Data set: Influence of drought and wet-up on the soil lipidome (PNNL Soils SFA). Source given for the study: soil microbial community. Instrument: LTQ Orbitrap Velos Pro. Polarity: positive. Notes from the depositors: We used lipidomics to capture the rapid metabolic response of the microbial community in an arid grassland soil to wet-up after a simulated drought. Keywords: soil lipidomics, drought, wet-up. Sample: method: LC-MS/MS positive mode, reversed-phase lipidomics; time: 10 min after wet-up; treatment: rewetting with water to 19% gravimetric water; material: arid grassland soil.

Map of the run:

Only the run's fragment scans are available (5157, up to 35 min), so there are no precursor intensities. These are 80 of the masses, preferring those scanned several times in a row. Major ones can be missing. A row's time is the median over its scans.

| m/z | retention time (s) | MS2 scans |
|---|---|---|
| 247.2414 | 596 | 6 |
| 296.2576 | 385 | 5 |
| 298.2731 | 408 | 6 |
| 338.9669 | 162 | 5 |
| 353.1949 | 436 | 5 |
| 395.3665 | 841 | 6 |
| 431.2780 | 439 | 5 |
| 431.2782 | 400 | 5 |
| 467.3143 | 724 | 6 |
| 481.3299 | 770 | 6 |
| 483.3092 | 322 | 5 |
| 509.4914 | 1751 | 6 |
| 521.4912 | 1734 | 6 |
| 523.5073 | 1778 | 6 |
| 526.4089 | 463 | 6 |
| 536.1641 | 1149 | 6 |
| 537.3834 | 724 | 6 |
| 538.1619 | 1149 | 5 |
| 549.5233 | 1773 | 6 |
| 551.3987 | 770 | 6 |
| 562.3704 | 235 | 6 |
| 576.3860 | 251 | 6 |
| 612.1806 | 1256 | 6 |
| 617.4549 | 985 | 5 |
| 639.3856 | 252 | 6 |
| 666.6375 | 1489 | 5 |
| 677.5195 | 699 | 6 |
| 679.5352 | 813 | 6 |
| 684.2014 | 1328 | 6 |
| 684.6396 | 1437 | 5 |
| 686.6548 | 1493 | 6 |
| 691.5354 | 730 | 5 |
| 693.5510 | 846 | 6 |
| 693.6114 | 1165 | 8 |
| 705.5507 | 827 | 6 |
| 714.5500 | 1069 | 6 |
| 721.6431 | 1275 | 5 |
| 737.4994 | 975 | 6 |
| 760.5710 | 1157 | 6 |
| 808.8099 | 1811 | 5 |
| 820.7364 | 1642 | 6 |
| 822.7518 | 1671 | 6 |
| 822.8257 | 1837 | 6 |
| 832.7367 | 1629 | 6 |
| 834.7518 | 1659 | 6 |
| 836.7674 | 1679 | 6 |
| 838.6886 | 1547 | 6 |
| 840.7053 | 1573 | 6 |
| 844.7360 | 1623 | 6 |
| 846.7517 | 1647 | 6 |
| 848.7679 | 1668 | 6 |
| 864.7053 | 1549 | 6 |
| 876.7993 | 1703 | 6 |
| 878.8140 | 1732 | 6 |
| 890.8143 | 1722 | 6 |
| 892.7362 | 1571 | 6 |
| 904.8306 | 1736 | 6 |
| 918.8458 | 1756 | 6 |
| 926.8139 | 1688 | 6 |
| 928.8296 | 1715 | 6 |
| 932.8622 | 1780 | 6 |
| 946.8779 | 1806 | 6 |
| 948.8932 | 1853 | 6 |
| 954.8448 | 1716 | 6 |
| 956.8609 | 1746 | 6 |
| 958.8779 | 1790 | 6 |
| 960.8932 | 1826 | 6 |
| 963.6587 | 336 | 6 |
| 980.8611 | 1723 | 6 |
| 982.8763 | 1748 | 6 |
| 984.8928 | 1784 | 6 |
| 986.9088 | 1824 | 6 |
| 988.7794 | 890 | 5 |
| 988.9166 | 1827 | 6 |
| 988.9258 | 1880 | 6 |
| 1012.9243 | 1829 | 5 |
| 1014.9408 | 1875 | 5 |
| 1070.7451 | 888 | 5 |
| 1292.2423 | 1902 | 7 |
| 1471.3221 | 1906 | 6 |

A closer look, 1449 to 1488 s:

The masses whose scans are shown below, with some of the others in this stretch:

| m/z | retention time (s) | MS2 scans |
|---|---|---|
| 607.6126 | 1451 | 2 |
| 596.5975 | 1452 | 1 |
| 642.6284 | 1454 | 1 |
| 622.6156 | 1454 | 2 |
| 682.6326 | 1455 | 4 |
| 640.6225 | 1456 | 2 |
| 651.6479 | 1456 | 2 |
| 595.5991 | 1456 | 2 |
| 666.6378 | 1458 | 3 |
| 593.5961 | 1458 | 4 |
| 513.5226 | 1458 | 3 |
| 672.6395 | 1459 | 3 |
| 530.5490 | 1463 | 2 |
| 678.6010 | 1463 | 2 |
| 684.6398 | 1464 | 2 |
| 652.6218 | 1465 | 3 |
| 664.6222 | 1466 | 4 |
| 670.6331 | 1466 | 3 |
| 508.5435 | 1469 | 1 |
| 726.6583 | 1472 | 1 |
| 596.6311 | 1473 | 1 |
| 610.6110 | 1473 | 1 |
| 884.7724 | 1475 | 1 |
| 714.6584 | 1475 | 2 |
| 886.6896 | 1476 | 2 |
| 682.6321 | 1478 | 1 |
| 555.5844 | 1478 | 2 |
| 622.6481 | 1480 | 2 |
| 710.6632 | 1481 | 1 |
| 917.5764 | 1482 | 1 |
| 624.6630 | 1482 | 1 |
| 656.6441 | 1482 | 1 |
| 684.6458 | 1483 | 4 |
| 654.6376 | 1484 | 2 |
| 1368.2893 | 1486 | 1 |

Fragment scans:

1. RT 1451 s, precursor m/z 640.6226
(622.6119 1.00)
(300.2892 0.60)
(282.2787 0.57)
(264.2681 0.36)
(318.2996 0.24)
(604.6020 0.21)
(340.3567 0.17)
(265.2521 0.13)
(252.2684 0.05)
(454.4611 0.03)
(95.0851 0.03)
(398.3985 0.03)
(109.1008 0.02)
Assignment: Likely the lipid Cer 40:0;O3 (C40H81NO4, [M+H]+). (p = 0.77).
Fragment ions: 622.6119 = C40H80NO3+ loss of H2O; 604.6020 = C40H78NO2+ loss of 2 H2O; 340.3567 = C22H46NO+; 318.2996 = C18H40NO3+; 300.2892 = C18H38NO2+; 282.2787 = C18H36NO+; 265.2521 = C18H33O+; 264.2681 = C18H34N+; 252.2684 = C17H34N+

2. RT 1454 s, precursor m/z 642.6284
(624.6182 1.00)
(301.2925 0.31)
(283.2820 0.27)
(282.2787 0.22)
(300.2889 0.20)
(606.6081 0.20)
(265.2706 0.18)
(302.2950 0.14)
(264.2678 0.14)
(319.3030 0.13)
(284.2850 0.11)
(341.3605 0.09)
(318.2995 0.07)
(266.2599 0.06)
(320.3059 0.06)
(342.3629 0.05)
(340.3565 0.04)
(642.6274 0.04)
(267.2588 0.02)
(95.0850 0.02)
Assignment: Ion formula C40H82NO4+; adduct and structure open. The selected precursor is its M+2 isotope peak.

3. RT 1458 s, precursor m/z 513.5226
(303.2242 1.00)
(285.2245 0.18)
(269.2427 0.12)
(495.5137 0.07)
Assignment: Ion formula C33H69O3+; adduct and structure open. A better scan would help confirm this. Some main peaks are unassigned, so the spectrum may be mixed.

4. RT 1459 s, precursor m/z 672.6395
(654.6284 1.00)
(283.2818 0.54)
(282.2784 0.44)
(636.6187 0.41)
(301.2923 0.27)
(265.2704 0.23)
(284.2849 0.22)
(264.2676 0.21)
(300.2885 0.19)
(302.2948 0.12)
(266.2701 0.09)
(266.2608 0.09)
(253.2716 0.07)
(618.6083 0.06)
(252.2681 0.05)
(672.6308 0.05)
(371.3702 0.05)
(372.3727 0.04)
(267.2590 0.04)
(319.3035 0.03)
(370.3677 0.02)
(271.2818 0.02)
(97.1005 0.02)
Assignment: Ion formula C41H84NO5+; adduct and structure open. The selected precursor is its M+2 isotope peak.

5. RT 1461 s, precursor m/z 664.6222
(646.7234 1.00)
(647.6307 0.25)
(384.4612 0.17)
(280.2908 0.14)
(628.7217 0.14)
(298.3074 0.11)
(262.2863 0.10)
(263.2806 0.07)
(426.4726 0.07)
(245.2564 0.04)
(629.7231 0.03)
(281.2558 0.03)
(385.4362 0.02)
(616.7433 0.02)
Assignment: Ion formula C42H82NO4+; adduct and structure open. A better scan would help confirm this. Some main peaks are unassigned, so the spectrum may be mixed.

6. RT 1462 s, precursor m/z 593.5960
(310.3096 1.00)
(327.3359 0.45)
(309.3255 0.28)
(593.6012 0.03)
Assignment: [M+H]+ of C38H76N2O2; probably CCCCCCCCCCCCCCCCCC(=O)NCCNC(=O)CCCCCCCCCCCCCCCCC or a near isomer. (p = 0.75). Likely class: Fatty Acyls.
Fragment ions: 593.6012 = precursor; 327.3359 = C20H43N2O+; 310.3096 = C20H40NO+; 309.3255 = C20H41N2+

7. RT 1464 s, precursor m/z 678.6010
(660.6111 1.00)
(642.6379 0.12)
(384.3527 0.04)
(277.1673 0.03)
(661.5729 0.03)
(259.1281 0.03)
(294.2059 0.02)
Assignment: Ion formula probably C42H80NO5+. A better scan would help confirm this. Some main peaks are unassigned, so the spectrum may be mixed.

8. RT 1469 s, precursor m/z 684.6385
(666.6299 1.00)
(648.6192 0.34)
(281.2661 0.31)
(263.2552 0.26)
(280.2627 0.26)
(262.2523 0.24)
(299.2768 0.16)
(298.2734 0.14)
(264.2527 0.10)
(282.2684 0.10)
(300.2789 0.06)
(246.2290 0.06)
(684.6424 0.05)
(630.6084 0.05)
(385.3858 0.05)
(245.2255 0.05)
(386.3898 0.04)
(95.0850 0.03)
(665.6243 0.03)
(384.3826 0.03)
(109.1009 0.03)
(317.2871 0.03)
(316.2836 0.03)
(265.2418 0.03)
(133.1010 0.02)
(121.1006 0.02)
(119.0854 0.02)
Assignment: Ion formula probably C42H84NO5+. The selected precursor is its M+2 isotope peak.

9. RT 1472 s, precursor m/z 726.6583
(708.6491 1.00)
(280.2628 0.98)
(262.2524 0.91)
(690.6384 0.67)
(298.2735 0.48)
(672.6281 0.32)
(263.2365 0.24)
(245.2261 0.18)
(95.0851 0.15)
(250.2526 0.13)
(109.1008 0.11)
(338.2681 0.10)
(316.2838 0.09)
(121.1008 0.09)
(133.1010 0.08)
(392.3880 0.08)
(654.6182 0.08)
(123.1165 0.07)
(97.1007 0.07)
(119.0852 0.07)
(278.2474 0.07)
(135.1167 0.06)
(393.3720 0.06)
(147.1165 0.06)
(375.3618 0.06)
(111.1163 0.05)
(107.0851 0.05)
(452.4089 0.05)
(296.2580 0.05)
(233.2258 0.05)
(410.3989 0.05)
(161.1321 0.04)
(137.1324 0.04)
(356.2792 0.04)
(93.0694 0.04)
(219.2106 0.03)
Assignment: Tentatively the lipid Cer 44:1;O5 (C44H87NO6, [M+H]+). (p = 0.69).
Fragment ions: 708.6491 = C44H86NO5+ loss of H2O; 690.6384 = C44H84NO4+ loss of 2 H2O; 672.6281 = C44H82NO3+ loss of 3 H2O; 654.6182 = C44H80NO2+; 452.4089 = C28H54NO3+; 410.3989 = C26H52NO2+; 393.3720 = C26H49O2+; 392.3880 = C26H50NO+; 375.3618 = C26H47O+; 338.2681 = C20H36NO3+; 316.2838 = C18H38NO3+; 298.2735 = C18H36NO2+; 296.2580 = C18H34NO2+; 280.2628 = C18H34NO+; 278.2474 = C18H32NO+; 263.2365 = C18H31O+; 262.2524 = C18H32N+; 250.2526 = C17H32N+; 245.2261 = C18H29+; 233.2258 = C17H29+; 161.1321 = C12H17+; 147.1165 = C11H15+; 137.1324 = C10H17+; 135.1167 = C10H15+; 133.1010 = C10H13+; 123.1165 = C9H15+; 121.1008 = C9H13+; 119.0852 = C9H11+; 111.1163 = C8H15+; 109.1008 = C8H13+; 107.0851 = C8H11+; 97.1007 = C7H13+; 95.0851 = C7H11+

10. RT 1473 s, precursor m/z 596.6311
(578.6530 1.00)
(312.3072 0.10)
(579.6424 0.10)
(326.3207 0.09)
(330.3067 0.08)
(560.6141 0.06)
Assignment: Likely inorganic or metal-containing ion. (p = 0.65)

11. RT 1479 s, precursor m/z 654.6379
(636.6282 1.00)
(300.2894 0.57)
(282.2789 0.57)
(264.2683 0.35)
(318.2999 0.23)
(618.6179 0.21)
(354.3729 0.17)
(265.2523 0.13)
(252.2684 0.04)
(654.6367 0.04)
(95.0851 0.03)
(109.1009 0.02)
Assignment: Likely the lipid Cer 41:0;O3 (C41H83NO4, [M+H]+). (p = 0.78).
Fragment ions: 654.6367 = precursor; 636.6282 = C41H82NO3+ loss of H2O; 618.6179 = C41H80NO2+ loss of 2 H2O; 354.3729 = C23H48NO+; 318.2999 = C18H40NO3+; 300.2894 = C18H38NO2+; 282.2789 = C18H36NO+; 265.2523 = C18H33O+; 264.2683 = C18H34N+; 252.2684 = C17H34N+

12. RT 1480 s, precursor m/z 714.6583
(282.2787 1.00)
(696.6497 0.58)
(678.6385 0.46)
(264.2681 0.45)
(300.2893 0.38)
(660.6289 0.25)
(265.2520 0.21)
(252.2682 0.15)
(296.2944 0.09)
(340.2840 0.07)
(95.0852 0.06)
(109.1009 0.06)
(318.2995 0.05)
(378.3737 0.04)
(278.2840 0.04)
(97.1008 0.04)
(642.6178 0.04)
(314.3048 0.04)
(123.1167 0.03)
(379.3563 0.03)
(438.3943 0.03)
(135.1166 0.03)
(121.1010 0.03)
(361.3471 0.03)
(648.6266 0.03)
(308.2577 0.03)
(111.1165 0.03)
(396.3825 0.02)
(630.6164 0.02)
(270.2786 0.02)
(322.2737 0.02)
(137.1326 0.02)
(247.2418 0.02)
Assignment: Tentatively the lipid Cer 43:0;O5 (C43H87NO6, [M+H]+). (p = 0.59).
Fragment ions: 696.6497 = C43H86NO5+ loss of H2O; 678.6385 = C43H84NO4+ loss of 2 H2O; 660.6289 = C43H82NO3+ loss of 3 H2O; 378.3737 = C25H48NO+; 340.2840 = C20H38NO3+; 318.2995 = C18H40NO3+; 300.2893 = C18H38NO2+; 296.2944 = C19H38NO+; 282.2787 = C18H36NO+; 278.2840 = C19H36N+; 265.2520 = C18H33O+; 264.2681 = C18H34N+; 252.2682 = C17H34N+; 109.1009 = C8H13+; 97.1008 = C7H13+; 95.0852 = C7H11+

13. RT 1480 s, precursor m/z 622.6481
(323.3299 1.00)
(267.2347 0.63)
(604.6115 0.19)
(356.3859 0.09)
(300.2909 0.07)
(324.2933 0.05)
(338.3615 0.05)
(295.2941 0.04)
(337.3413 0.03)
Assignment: Ion formula probably C41H84NO2+. A better scan would help confirm this. (p = 0.84).
Fragment ions: 323.3299 = C22H43O+

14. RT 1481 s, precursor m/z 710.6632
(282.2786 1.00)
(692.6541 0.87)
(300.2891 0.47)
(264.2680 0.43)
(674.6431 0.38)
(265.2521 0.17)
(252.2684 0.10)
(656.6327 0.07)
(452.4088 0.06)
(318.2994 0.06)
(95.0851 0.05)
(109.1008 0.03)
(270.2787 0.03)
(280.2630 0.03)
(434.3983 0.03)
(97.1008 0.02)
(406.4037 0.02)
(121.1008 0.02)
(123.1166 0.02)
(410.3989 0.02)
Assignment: Tentatively the lipid Cer 44:1;O4 (C44H87NO5, [M+H]+). (p = 0.58).
Fragment ions: 692.6541 = C44H86NO4+ loss of H2O; 674.6431 = C44H84NO3+ loss of 2 H2O; 656.6327 = C44H82NO2+ loss of 3 H2O; 452.4088 = C28H54NO3+; 318.2994 = C18H40NO3+; 300.2891 = C18H38NO2+; 282.2786 = C18H36NO+; 265.2521 = C18H33O+; 264.2680 = C18H34N+; 252.2684 = C17H34N+; 95.0851 = C7H11+

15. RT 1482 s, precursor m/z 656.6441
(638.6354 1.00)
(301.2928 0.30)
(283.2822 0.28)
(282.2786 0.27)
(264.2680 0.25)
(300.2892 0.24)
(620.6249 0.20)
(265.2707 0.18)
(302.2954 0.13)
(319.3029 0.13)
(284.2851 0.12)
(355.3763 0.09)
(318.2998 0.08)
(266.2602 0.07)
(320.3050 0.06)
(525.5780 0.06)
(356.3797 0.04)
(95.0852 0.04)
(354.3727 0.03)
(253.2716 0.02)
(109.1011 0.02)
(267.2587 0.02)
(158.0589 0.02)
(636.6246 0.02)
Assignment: Ion formula probably C41H84NO4+. The selected precursor is its M+2 isotope peak.

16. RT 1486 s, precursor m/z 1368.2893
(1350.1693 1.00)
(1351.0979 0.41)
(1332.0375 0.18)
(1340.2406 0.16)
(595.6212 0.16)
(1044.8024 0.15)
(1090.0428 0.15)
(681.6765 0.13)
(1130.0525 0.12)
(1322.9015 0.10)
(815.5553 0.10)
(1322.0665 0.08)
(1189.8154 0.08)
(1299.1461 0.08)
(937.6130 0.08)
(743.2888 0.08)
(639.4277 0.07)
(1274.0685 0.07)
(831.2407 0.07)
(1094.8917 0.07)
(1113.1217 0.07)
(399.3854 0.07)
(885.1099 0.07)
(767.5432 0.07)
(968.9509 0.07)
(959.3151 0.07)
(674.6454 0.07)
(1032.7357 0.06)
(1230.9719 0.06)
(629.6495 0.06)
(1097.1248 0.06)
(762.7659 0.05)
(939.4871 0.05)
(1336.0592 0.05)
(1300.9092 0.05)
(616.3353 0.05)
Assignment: Ion formula C84H171N2O10+; adduct and structure open. Another ion of the same compound would help confirm this. Some main peaks are unassigned, so the spectrum may be mixed.

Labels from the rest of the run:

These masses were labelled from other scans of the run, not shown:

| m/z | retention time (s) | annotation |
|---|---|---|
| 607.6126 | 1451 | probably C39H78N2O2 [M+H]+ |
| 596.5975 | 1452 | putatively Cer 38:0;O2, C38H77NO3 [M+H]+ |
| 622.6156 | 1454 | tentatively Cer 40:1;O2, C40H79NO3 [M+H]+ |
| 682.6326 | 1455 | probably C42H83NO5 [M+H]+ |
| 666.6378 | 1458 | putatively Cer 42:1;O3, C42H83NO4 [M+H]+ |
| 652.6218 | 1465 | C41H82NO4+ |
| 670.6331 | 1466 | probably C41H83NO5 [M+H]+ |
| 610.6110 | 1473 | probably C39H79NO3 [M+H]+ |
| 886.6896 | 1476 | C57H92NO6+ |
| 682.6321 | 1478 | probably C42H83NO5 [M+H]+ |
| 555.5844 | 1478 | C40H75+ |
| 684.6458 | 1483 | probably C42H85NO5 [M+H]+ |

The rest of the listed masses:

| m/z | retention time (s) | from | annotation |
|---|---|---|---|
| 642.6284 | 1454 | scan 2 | perhaps an isotope peak of C40H82NO4+ |
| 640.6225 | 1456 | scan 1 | likely Cer 40:0;O3, C40H81NO4 [M+H]+ |
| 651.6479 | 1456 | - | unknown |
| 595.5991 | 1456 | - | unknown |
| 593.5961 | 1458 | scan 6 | likely CCCCCCCCCCCCCCCCCC(=O)NCCNC(=O)CCCCCCCCCCCCCCCCC or an isomer, C38H76N2O2 [M+H]+, usually a lab contaminant |
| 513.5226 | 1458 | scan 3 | probably C33H69O3+ (the spectrum may be mixed) |
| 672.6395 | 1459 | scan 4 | perhaps an isotope peak of C41H84NO5+ |
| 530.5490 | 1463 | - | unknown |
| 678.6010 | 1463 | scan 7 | tentatively C42H80NO5+ (the spectrum may be mixed) |
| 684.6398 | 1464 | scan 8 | perhaps an isotope peak of C42H84NO5+ |
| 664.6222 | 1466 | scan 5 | probably C42H82NO4+ (the spectrum may be mixed) |
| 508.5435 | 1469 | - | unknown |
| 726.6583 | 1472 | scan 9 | tentatively Cer 44:1;O5, C44H87NO6 [M+H]+ |
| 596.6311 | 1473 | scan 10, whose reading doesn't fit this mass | unknown |
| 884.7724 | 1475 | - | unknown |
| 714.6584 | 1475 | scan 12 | tentatively Cer 43:0;O5, C43H87NO6 [M+H]+ |
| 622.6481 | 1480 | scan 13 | tentatively C41H84NO2+ |
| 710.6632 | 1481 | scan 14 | tentatively Cer 44:1;O4, C44H87NO5 [M+H]+ |
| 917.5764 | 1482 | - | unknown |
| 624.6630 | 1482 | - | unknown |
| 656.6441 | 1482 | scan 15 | perhaps an isotope peak of C41H84NO4+ |
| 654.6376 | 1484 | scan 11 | likely Cer 41:0;O3, C41H83NO4 [M+H]+ |
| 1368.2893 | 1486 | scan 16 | probably C84H171N2O10+ (the spectrum may be mixed) |